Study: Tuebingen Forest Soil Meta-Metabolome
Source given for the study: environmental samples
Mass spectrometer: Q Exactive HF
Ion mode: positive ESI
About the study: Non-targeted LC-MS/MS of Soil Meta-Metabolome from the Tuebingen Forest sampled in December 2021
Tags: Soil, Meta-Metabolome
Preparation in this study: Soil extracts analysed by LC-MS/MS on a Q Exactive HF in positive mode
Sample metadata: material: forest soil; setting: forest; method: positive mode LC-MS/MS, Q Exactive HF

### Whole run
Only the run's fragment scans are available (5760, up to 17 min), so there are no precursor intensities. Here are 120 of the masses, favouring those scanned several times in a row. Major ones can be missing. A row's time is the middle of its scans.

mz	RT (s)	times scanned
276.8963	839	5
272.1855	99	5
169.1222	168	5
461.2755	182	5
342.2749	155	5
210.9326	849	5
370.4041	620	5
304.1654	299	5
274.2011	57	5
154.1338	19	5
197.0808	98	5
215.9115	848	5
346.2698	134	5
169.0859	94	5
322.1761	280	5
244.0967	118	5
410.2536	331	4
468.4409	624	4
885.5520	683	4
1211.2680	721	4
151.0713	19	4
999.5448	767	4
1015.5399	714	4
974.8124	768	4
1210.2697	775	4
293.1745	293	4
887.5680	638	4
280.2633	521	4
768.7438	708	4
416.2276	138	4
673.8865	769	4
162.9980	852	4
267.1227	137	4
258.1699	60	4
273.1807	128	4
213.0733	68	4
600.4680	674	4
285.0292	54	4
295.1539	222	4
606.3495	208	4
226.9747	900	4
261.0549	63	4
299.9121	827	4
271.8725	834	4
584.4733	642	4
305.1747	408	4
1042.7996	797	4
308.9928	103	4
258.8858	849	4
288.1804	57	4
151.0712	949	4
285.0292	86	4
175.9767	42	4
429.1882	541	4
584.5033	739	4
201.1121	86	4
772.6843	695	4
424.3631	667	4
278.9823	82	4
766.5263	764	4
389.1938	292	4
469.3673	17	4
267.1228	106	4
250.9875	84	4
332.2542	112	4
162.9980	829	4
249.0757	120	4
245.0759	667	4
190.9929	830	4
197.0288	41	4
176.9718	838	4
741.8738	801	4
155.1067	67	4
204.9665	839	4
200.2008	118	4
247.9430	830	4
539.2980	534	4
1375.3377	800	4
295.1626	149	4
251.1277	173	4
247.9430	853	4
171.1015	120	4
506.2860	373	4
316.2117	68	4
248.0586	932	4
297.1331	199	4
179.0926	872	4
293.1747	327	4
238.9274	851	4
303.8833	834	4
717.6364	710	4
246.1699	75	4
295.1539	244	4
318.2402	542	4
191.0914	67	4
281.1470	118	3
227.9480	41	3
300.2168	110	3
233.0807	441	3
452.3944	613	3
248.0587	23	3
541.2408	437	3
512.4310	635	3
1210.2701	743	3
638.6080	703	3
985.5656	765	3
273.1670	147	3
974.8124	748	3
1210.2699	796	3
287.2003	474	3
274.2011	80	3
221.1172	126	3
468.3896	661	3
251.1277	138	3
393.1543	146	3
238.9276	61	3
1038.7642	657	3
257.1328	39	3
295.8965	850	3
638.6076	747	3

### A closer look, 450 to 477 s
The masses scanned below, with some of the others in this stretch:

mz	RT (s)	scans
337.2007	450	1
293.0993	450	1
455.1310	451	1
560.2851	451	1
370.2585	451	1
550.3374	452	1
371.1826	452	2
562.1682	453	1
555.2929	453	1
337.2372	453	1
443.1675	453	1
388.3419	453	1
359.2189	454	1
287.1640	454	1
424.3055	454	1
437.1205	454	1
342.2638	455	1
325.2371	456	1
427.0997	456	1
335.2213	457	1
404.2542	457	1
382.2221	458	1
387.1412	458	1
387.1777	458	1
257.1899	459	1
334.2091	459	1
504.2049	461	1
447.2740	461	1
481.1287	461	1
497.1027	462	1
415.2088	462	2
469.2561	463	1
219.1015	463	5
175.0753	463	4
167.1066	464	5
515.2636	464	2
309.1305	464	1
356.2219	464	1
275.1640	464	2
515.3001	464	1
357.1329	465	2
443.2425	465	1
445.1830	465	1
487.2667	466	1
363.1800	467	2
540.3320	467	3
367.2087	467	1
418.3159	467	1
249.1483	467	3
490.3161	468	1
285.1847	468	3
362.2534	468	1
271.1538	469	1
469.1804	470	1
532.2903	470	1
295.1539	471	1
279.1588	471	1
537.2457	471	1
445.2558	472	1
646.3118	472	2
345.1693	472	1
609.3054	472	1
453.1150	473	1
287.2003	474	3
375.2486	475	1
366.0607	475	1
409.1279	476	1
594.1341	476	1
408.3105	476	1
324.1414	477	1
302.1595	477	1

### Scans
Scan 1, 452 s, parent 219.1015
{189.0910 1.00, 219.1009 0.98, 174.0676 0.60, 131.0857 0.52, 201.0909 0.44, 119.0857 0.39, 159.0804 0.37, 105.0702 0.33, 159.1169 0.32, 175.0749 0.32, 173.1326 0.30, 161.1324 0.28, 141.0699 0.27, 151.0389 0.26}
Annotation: The ion is C13H15O3+.
Annotated peaks:
- 105.0702 C8H9+
- 119.0857 C9H11+
- 141.0699 C11H9+ (C2H6O3 lost)
- 151.0389 C8H7O3+ (C5H8 lost)
- 159.0804 C11H11O+ (C2H4O2 lost)
- 174.0676 C11H10O2+•
- 175.0749 C11H11O2+ (C2H4O lost)
- 189.0910 C12H13O2+ (CH2O lost)
- 201.0909 C13H13O2+ (H2O lost)
- 219.1009 precursor
Ranked candidates:
- 6-(4-hydroxy-3-methoxyphenyl)hexa-3,5-dien-2-one, COc1cc(C=CC=CC(C)=O)ccc1O as [M+H]+, p=0.08
- COc1cc(C2OCC3COCC32)ccc1O as [M+H-H2O]+, p=0.07
- COc1ccc(C2OCC3COCC32)cc1O as [M+H-H2O]+, p=0.06
- CC(=O)c1ccc2c(c1)C(O)C(C(C)(C)O)O2 as [M+H-H2O]+, p=0.05
- none of these, p=0.74

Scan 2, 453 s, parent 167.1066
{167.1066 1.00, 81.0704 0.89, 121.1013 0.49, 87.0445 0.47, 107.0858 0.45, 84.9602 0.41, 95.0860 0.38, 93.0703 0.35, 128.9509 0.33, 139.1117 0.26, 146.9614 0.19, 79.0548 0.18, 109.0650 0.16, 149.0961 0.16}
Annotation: The ion is C10H15O2+.
Annotated peaks:
- 79.0548 C6H7+ (C4H8O2 lost)
- 81.0704 C6H9+ (C4H6O2 lost)
- 87.0445 C4H7O2+ (C6H8 lost)
- 93.0703 C7H9+ (C3H6O2 lost)
- 95.0860 C7H11+ (C3H4O2 lost)
- 107.0858 C8H11+ (C2H4O2 lost)
- 109.0650 C7H9O+ (C3H6O lost)
- 139.1117 C9H15O+ (CO lost)
- 167.1066 precursor

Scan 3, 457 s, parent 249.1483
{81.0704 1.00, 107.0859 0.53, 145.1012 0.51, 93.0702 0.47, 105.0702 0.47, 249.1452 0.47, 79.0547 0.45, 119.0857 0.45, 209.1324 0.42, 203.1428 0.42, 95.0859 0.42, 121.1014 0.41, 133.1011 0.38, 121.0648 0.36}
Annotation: The ion is C15H21O3+.
Annotated peaks:
- 79.0547 C6H7+
- 81.0704 C6H9+
- 93.0702 C7H9+
- 95.0859 C7H11+
- 105.0702 C8H9+
- 107.0859 C8H11+
- 119.0857 C9H11+
- 121.0648 C8H9O+
- 203.1428 C14H19O+ (CH2O2 lost)

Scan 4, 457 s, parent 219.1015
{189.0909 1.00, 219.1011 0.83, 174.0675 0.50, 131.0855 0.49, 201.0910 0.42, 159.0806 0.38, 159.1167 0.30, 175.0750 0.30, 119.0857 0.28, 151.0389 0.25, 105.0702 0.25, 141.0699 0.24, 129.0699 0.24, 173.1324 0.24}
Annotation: The ion is C13H15O3+.
Annotated peaks:
- 105.0702 C8H9+
- 119.0857 C9H11+
- 129.0699 C10H9+ (C3H6O3 lost)
- 141.0699 C11H9+ (C2H6O3 lost)
- 151.0389 C8H7O3+ (C5H8 lost)
- 159.0806 C11H11O+ (C2H4O2 lost)
- 174.0675 C11H10O2+•
- 175.0750 C11H11O2+ (C2H4O lost)
- 189.0909 C12H13O2+ (CH2O lost)
- 201.0910 C13H13O2+ (H2O lost)
- 219.1011 precursor

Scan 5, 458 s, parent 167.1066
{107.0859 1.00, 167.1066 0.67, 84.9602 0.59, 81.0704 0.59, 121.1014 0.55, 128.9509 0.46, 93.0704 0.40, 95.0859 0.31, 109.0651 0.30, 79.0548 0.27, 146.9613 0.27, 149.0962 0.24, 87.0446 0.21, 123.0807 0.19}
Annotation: C10H15O2+; most likely C10H14O2 as [M+H]+. No structure assigned.
Annotated peaks:
- 79.0548 C6H7+ (C4H8O2 lost)
- 81.0704 C6H9+ (C4H6O2 lost)
- 87.0446 C4H7O2+ (C6H8 lost)
- 93.0704 C7H9+ (C3H6O2 lost)
- 95.0859 C7H11+ (C3H4O2 lost)
- 107.0859 C8H11+ (C2H4O2 lost)
- 109.0651 C7H9O+ (C3H6O lost)
- 167.1066 precursor

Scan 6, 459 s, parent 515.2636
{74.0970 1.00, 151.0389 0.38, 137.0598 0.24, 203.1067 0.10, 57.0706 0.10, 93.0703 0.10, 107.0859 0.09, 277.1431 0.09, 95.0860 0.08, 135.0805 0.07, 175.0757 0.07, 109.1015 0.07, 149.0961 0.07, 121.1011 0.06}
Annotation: Best ion formula, uncertain: C29H39O8+. Much of the strong signal is not assigned to this ion.

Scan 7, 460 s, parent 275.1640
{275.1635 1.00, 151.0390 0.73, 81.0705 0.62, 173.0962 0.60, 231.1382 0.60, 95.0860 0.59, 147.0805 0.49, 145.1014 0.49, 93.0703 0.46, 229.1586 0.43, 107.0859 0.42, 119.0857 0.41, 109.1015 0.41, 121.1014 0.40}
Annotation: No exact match. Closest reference: parthenolide, C=C1C(=O)OC2C1CCC(C)=CCCC1(C)OC21 ([M+H]+ 249.1485), shifted by +26.0157 (+C2H2). So [M+H]+ of C17H22O3. The scaffold is a hypothesis.
Annotated peaks:
- 81.0705 C6H9+
- 93.0703 C7H9+
- 95.0860 C7H11+
- 107.0859 C8H11+
- 109.1015 C8H13+
- 119.0857 C9H11+
- 173.0962 C12H13O+
- 229.1586 C16H21O+ (CH2O2 lost)
- 231.1382 C15H19O2+ (C2H4O lost)
- 275.1635 precursor

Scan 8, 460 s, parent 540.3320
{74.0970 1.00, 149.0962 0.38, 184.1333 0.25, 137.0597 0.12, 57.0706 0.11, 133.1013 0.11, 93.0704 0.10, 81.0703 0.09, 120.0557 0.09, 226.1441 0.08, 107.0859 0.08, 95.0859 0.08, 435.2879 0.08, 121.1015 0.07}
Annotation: Ranked ion formulas (unconfirmed): C32H46NO6+ 0.77. Assuming C32H46NO6+: assigned product ions: 226.1441 C12H20NO3+, 184.1333 C10H18NO2+, 137.0597 C8H9O2+, 107.0859 C8H11+, 95.0859 C7H11+, 93.0704 C7H9+, 81.0703 C6H9+, 74.0970 C4H12N+, 57.0706 C4H9+. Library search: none.

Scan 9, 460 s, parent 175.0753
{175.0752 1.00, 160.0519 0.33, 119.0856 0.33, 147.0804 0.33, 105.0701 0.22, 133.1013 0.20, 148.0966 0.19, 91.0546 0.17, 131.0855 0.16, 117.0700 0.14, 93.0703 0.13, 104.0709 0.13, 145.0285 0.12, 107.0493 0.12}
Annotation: The ion is C11H11O2+.
Annotated peaks:
- 91.0546 C7H7+ (C4H4O2 lost)
- 93.0703 C7H9+ (C4H2O2 lost)
- 105.0701 C8H9+ (C3H2O2 lost)
- 107.0493 C7H7O+ (C4H4O lost)
- 117.0700 C9H9+ (C2H2O2 lost)
- 119.0856 C9H11+ (C2O2 lost)
- 145.0285 C9H5O2+ (C2H6 lost)
- 160.0519 C10H8O2+•
- 175.0752 precursor

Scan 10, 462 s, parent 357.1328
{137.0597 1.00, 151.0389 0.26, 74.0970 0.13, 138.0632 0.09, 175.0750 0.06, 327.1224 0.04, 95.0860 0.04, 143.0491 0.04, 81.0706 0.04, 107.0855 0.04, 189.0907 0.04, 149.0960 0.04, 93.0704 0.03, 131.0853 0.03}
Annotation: C20H21O6+; most likely C20H20O6 as [M+H]+. No structure assigned.
Annotated peaks:
- 95.0860 C7H11+
- 137.0597 C8H9O2+
- 143.0491 C10H7O+
- 151.0389 C8H7O3+
- 175.0750 C11H11O2+
- 327.1224 C19H19O5+ (CH2O lost)
Ranked candidates:
- Pluviatilol, COc1cc(C2OCC3C(c4ccc5c(c4)OCO5)OCC23)ccc1O as [M+H]+, p=0.24
- 6-hydroxypinoresinol, COc1cc(C2OCC3C2COC3(O)c2ccc(O)c(OC)c2)ccc1O as [M+H-H2O]+, p=0.09
- none of these, p=0.67

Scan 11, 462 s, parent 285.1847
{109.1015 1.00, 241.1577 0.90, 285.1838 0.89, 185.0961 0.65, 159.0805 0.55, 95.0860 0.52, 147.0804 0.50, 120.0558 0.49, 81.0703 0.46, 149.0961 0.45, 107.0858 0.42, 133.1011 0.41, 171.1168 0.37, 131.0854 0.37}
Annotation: The ion is C19H25O2+.
Annotated peaks:
- 81.0703 C6H9+
- 95.0860 C7H11+
- 107.0858 C8H11+
- 109.1015 C8H13+
- 159.0805 C11H11O+
- 171.1168 C13H15+
- 185.0961 C13H13O+
- 285.1838 precursor

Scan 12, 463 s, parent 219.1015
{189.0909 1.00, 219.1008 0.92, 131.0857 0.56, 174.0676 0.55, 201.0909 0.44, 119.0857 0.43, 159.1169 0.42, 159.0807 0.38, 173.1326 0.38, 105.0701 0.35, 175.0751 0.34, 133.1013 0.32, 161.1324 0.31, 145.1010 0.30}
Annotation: The ion is C13H15O3+.
Annotated peaks:
- 105.0701 C8H9+
- 119.0857 C9H11+
- 159.0807 C11H11O+ (C2H4O2 lost)
- 174.0676 C11H10O2+•
- 175.0751 C11H11O2+ (C2H4O lost)
- 189.0909 C12H13O2+ (CH2O lost)
- 201.0909 C13H13O2+ (H2O lost)
- 219.1008 precursor
Ranked candidates:
- 6-(4-hydroxy-3-methoxyphenyl)hexa-3,5-dien-2-one, COc1cc(C=CC=CC(C)=O)ccc1O as [M+H]+, p=0.19
- COc1cc(C2OCC3COCC32)ccc1O as [M+H-H2O]+, p=0.14
- COc1ccc(C2OCC3COCC32)cc1O as [M+H-H2O]+, p=0.09
- CC(=O)c1ccc2c(c1)C(O)C(C(C)(C)O)O2 as [M+H-H2O]+, p=0.08
- COc1cc(C23COCC2COC3)ccc1O as [M+H-H2O]+, p=0.03
- none of these, p=0.47

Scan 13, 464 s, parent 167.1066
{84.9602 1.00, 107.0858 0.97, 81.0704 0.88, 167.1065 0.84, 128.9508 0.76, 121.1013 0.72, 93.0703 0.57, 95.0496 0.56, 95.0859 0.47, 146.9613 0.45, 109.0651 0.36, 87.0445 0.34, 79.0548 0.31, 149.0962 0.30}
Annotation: The ion is C10H15O2+.
Annotated peaks:
- 79.0548 C6H7+ (C4H8O2 lost)
- 81.0704 C6H9+ (C4H6O2 lost)
- 87.0445 C4H7O2+ (C6H8 lost)
- 93.0703 C7H9+ (C3H6O2 lost)
- 95.0496 C6H7O+ (C4H8O lost)
- 95.0859 C7H11+ (C3H4O2 lost)
- 107.0858 C8H11+ (C2H4O2 lost)
- 109.0651 C7H9O+ (C3H6O lost)
- 167.1065 precursor

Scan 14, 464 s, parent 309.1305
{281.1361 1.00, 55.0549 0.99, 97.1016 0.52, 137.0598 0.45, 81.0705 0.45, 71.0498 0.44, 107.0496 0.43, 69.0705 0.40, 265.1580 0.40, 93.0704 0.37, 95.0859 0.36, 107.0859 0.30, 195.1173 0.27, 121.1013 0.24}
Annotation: Best ion formula, uncertain: C14H22NaO6+.
Annotated peaks:
- 55.0549 C4H7+
- 69.0705 C5H9+
- 71.0498 C4H7O+
- 81.0705 C6H9+
- 93.0704 C7H9+
- 95.0859 C7H11+
- 97.1016 C7H13+
- 107.0496 C7H7O+
- 107.0859 C8H11+
- 137.0598 C8H9O2+
- 281.1361 C13H22NaO5+ (CO lost)

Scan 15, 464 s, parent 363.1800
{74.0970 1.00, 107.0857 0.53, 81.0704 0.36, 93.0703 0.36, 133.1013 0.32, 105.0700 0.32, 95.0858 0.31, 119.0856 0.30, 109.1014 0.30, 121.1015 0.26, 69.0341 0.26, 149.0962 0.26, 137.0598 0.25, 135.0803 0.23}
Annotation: The ion is C20H27O6+.
Annotated peaks:
- 69.0341 C4H5O+
- 81.0704 C6H9+
- 93.0703 C7H9+
- 95.0858 C7H11+
- 105.0700 C8H9+
- 107.0857 C8H11+
- 109.1014 C8H13+
- 119.0856 C9H11+
- 137.0598 C8H9O2+

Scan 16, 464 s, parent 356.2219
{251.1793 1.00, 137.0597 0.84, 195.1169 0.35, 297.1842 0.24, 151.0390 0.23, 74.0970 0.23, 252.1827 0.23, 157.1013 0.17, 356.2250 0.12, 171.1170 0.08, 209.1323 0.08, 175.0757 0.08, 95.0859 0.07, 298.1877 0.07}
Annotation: The ion is C22H30NO3+.
Annotated peaks:
- 74.0970 C4H12N+
- 95.0859 C7H11+
- 137.0597 C8H9O2+
- 151.0390 C8H7O3+
- 157.1013 C12H13+
- 171.1170 C13H15+
- 175.0757 C11H11O2+
- 195.1169 C15H15+
- 209.1323 C16H17+
- 251.1793 C19H23+
- 356.2250 precursor

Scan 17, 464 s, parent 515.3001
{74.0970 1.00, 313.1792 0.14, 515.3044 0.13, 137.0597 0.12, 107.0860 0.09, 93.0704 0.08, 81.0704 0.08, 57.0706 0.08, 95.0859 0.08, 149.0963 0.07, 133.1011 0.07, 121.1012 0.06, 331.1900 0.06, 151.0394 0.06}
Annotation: Best ion formula, uncertain: C30H43O7+. Much of the strong signal is not assigned to this ion.

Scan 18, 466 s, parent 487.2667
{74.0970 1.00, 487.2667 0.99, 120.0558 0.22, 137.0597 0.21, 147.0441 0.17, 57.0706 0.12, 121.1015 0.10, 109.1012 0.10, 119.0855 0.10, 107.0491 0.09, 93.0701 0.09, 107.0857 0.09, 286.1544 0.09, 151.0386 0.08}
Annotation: Fragments with one fitting formula: 120.0558 C6H6N3+, 119.0855 C9H11+, 109.1012 C8H13+, 107.0857 C8H11+, 107.0491 C7H7O+, 93.0701 C7H9+, 74.0970 C4H12N+. No formula scored well. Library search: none.

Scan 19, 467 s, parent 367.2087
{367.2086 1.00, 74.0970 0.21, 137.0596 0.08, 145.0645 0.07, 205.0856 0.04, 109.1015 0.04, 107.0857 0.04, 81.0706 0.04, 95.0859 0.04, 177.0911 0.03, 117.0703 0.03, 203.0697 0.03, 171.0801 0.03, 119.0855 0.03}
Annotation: Best ion formula, uncertain: C18H32NaO6+. Another ion of the same compound would help confirm this.
Annotated peaks:
- 81.0706 C6H9+
- 95.0859 C7H11+
- 107.0857 C8H11+
- 109.1015 C8H13+
- 117.0703 C9H9+
- 119.0855 C9H11+
- 137.0596 C8H9O2+
- 145.0645 C10H9O+
- 171.0801 C12H11O+
- 177.0911 C11H13O2+
- 367.2086 precursor

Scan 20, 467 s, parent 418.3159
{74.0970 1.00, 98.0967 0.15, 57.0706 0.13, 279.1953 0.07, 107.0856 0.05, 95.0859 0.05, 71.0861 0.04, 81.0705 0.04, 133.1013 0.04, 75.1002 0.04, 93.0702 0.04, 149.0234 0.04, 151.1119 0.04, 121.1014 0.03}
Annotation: Best ion formula, uncertain: C22H44NO6+.
Annotated peaks:
- 57.0706 C4H9+
- 71.0861 C5H11+
- 74.0970 C4H12N+
- 81.0705 C6H9+
- 95.0859 C7H11+
- 98.0967 C6H12N+
- 107.0856 C8H11+

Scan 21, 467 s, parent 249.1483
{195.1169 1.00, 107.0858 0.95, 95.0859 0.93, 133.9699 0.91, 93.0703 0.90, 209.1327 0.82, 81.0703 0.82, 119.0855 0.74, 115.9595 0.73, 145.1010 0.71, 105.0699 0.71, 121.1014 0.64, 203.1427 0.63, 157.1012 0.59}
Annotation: The ion is C15H21O3+.
Annotated peaks:
- 81.0703 C6H9+
- 93.0703 C7H9+
- 95.0859 C7H11+
- 105.0699 C8H9+
- 107.0858 C8H11+
- 119.0855 C9H11+
- 157.1012 C12H13+ (C3H8O3 lost)
- 195.1169 C15H15+ (3 H2O lost)
- 203.1427 C14H19O+ (CH2O2 lost)

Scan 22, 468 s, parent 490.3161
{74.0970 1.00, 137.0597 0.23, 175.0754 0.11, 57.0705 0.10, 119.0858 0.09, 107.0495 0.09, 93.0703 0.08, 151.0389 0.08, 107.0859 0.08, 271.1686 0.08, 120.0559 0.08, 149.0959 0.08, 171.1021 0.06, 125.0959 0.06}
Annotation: Best ion formula, uncertain: C28H44NO6+.
Annotated peaks:
- 57.0705 C4H9+
- 74.0970 C4H12N+
- 93.0703 C7H9+
- 107.0495 C7H7O+
- 107.0859 C8H11+
- 119.0858 C9H11+
- 125.0959 C8H13O+
- 137.0597 C8H9O2+
- 151.0389 C8H7O3+
- 171.1021 C9H15O3+
- 175.0754 C11H11O2+
Ranked candidates:
- C=C1CCC2C(C)(COC(C)=O)C(OC(C)=O)CCC2(C)C1CC(NCCCC)C1=CCOC1=O as [M+H]+, p=0.36
- CC1CC(C(C)(O)C2CCC3C4C5OC5C5(O)CC=CC(=O)C5(C)C4CCC32C)OC(=O)C1C as [M+NH4]+, p=0.05
- none of these, p=0.59

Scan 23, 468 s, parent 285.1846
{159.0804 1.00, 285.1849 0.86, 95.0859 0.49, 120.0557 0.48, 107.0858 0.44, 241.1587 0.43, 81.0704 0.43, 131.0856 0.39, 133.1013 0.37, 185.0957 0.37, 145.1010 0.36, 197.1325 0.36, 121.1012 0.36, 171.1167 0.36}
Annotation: The ion is C19H25O2+.
Annotated peaks:
- 81.0704 C6H9+
- 95.0859 C7H11+
- 107.0858 C8H11+
- 159.0804 C11H11O+
- 171.1167 C13H15+
- 185.0957 C13H13O+
- 197.1325 C15H17+ (C4H8O2 lost)
- 241.1587 C17H21O+ (C2H4O lost)
- 285.1849 precursor

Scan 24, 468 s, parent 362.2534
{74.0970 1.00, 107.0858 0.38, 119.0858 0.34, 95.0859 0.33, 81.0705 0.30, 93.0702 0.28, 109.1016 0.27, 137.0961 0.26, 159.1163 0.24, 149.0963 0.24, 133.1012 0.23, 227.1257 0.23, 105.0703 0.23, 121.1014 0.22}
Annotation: Best ion formula, uncertain: C18H36NO6+.
Annotated peaks:
- 74.0970 C4H12N+
- 81.0705 C6H9+
- 93.0702 C7H9+
- 95.0859 C7H11+
- 105.0703 C8H9+
- 107.0858 C8H11+
- 109.1016 C8H13+
- 119.0858 C9H11+
- 137.0961 C9H13O+

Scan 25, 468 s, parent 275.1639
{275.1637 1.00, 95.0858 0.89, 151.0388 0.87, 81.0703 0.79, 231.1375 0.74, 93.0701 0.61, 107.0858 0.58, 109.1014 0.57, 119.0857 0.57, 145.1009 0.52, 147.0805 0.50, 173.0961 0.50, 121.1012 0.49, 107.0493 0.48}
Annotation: The ion is C17H23O3+.
Annotated peaks:
- 81.0703 C6H9+
- 93.0701 C7H9+
- 95.0858 C7H11+
- 107.0493 C7H7O+
- 107.0858 C8H11+
- 109.1014 C8H13+
- 119.0857 C9H11+
- 151.0388 C8H7O3+
- 173.0961 C12H13O+
- 275.1637 precursor

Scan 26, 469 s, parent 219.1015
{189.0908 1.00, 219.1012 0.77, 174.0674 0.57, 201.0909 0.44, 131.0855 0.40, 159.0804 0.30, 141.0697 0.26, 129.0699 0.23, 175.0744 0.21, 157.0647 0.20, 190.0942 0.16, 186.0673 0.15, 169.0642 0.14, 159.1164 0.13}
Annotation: The ion is C13H15O3+.
Annotated peaks:
- 129.0699 C10H9+ (C3H6O3 lost)
- 141.0697 C11H9+ (C2H6O3 lost)
- 157.0647 C11H9O+ (C2H6O2 lost)
- 159.0804 C11H11O+ (C2H4O2 lost)
- 174.0674 C11H10O2+•
- 186.0673 C12H10O2+•
- 189.0908 C12H13O2+ (CH2O lost)
- 201.0909 C13H13O2+ (H2O lost)
- 219.1012 precursor

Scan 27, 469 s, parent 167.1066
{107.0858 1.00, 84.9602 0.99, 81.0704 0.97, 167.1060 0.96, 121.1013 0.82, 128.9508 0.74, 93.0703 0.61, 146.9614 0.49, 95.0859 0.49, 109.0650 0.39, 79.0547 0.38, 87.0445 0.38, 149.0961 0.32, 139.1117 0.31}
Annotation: C10H15O2+; most likely C10H14O2 as [M+H]+. No structure assigned.
Annotated peaks:
- 79.0547 C6H7+ (C4H8O2 lost)
- 81.0704 C6H9+ (C4H6O2 lost)
- 87.0445 C4H7O2+ (C6H8 lost)
- 93.0703 C7H9+ (C3H6O2 lost)
- 95.0859 C7H11+ (C3H4O2 lost)
- 107.0858 C8H11+ (C2H4O2 lost)
- 109.0650 C7H9O+ (C3H6O lost)
- 139.1117 C9H15O+ (CO lost)
- 167.1060 precursor

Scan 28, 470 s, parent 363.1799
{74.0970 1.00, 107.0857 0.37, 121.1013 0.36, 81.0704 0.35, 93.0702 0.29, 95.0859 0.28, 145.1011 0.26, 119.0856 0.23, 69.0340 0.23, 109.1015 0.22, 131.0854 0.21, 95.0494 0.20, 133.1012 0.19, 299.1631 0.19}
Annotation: The ion is C20H27O6+.
Annotated peaks:
- 69.0340 C4H5O+
- 81.0704 C6H9+
- 93.0702 C7H9+
- 95.0494 C6H7O+
- 95.0859 C7H11+
- 107.0857 C8H11+
- 109.1015 C8H13+
- 119.0856 C9H11+

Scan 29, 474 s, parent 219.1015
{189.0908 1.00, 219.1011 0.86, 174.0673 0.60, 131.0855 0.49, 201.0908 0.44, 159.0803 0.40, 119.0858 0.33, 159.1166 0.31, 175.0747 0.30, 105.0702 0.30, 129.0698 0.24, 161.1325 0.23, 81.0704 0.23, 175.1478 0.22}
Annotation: The ion is C13H15O3+.
Annotated peaks:
- 81.0704 C6H9+
- 105.0702 C8H9+
- 119.0858 C9H11+
- 129.0698 C10H9+ (C3H6O3 lost)
- 159.0803 C11H11O+ (C2H4O2 lost)
- 174.0673 C11H10O2+•
- 189.0908 C12H13O2+ (CH2O lost)
- 201.0908 C13H13O2+ (H2O lost)
- 219.1011 precursor
Ranked candidates:
- COc1cc(C2OCC3COCC32)ccc1O as [M+H-H2O]+, p=0.15
- COc1ccc(C2OCC3COCC32)cc1O as [M+H-H2O]+, p=0.10
- CC(=O)c1ccc2c(c1)C(O)C(C(C)(C)O)O2 as [M+H-H2O]+, p=0.07
- 6-(4-hydroxy-3-methoxyphenyl)hexa-3,5-dien-2-one, COc1cc(C=CC=CC(C)=O)ccc1O as [M+H]+, p=0.04
- COc1cc(C23COCC2COC3)ccc1O as [M+H-H2O]+, p=0.04
- none of these, p=0.60

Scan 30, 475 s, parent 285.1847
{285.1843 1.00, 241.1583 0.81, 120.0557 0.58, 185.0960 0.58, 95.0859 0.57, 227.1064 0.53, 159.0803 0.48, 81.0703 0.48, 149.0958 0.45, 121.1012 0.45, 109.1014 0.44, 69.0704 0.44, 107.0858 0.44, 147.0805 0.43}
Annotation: The ion is C19H25O2+.
Annotated peaks:
- 69.0704 C5H9+
- 81.0703 C6H9+
- 95.0859 C7H11+
- 107.0858 C8H11+
- 109.1014 C8H13+
- 159.0803 C11H11O+
- 185.0960 C13H13O+
- 227.1064 C15H15O2+ (C4H10 lost)
- 241.1583 C17H21O+ (C2H4O lost)
- 285.1843 precursor

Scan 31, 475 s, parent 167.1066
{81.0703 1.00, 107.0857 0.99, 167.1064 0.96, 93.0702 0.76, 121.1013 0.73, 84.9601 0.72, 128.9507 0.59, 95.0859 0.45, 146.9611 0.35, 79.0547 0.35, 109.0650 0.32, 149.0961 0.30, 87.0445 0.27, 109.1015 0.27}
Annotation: Neutral losses: C2H4O2 to 107.0857. Fragments with one fitting formula: 109.1015 C8H13+, 109.0650 C7H9O+, 107.0857 C8H11+, 95.0859 C7H11+, 93.0702 C7H9+, 87.0445 C4H7O2+, 81.0703 C6H9+, 79.0547 C6H7+. No formula scored well. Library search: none.

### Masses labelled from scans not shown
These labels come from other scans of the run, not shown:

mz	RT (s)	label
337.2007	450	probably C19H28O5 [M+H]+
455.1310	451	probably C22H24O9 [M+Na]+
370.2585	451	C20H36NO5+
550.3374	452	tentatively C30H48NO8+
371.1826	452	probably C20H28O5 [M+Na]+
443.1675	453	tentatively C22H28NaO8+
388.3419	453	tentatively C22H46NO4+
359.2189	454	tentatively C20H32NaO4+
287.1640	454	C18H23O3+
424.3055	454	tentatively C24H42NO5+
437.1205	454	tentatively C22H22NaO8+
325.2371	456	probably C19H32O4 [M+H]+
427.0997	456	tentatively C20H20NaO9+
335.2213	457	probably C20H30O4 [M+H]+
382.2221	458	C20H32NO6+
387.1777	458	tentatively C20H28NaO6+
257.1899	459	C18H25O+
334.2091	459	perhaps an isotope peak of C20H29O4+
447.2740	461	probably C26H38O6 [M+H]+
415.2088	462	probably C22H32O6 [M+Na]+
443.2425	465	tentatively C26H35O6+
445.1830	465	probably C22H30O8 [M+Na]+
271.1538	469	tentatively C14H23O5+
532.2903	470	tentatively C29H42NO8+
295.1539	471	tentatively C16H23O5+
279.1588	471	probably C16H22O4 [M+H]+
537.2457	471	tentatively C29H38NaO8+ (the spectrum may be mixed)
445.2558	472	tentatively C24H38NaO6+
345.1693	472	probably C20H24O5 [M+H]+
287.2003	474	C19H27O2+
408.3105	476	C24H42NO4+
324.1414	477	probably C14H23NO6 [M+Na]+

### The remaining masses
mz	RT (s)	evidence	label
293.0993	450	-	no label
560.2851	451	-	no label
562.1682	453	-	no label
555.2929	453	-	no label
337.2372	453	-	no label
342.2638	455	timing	probably [M+NH4]+ of the molecule that gives 325.2371 (C19H32O4)
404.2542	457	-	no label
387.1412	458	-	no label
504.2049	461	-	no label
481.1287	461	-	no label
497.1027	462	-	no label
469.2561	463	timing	probably [M+Na]+ of the molecule that gives 447.2740 (C26H38O6)
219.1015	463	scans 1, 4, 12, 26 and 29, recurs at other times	C13H15O3+ (perhaps background, or a peak's tail)
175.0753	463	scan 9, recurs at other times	C11H11O2+ (perhaps background, or a peak's tail)
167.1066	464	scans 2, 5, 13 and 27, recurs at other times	probably C10H14O2 [M+H]+ (perhaps background, or a peak's tail)
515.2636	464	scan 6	tentatively C29H39O8+ (the spectrum may be mixed)
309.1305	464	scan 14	tentatively C14H22NaO6+
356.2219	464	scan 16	C22H30NO3+
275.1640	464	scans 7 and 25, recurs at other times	probably C17H22O3 [M+H]+ (perhaps background, or a peak's tail)
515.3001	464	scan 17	tentatively C30H43O7+ (the spectrum may be mixed)
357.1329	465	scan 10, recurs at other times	probably C20H20O6 [M+H]+ (perhaps background, or a peak's tail)
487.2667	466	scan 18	no label
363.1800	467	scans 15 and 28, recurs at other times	C20H27O6+ (perhaps background, or a peak's tail)
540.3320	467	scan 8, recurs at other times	no label (perhaps background, or a peak's tail)
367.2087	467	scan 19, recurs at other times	tentatively C18H32NaO6+ (perhaps background, or a peak's tail)
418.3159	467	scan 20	tentatively C22H44NO6+
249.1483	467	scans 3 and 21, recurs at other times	C15H21O3+ (perhaps background, or a peak's tail)
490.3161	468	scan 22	tentatively C28H44NO6+
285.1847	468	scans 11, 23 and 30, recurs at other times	C19H25O2+ (perhaps background, or a peak's tail)
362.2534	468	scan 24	tentatively C18H36NO6+
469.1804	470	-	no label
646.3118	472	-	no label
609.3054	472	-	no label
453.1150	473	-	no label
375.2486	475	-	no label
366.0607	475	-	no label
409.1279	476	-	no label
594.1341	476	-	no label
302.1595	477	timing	probably [M+H]+ of the molecule that gives 324.1414 (C14H23NO6)

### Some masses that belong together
- At 456 s, 2 masses probably come from one molecule, C19H32O4: 325.2371 [M+H]+ and 342.2638 [M+NH4]+.
- At 461 s, 2 masses probably come from one molecule, C26H38O6: 447.2740 [M+H]+ and 469.2561 [M+Na]+.
- At 477 s, 2 masses probably come from one molecule, C14H23NO6: 324.1414 [M+Na]+ and 302.1595 [M+H]+.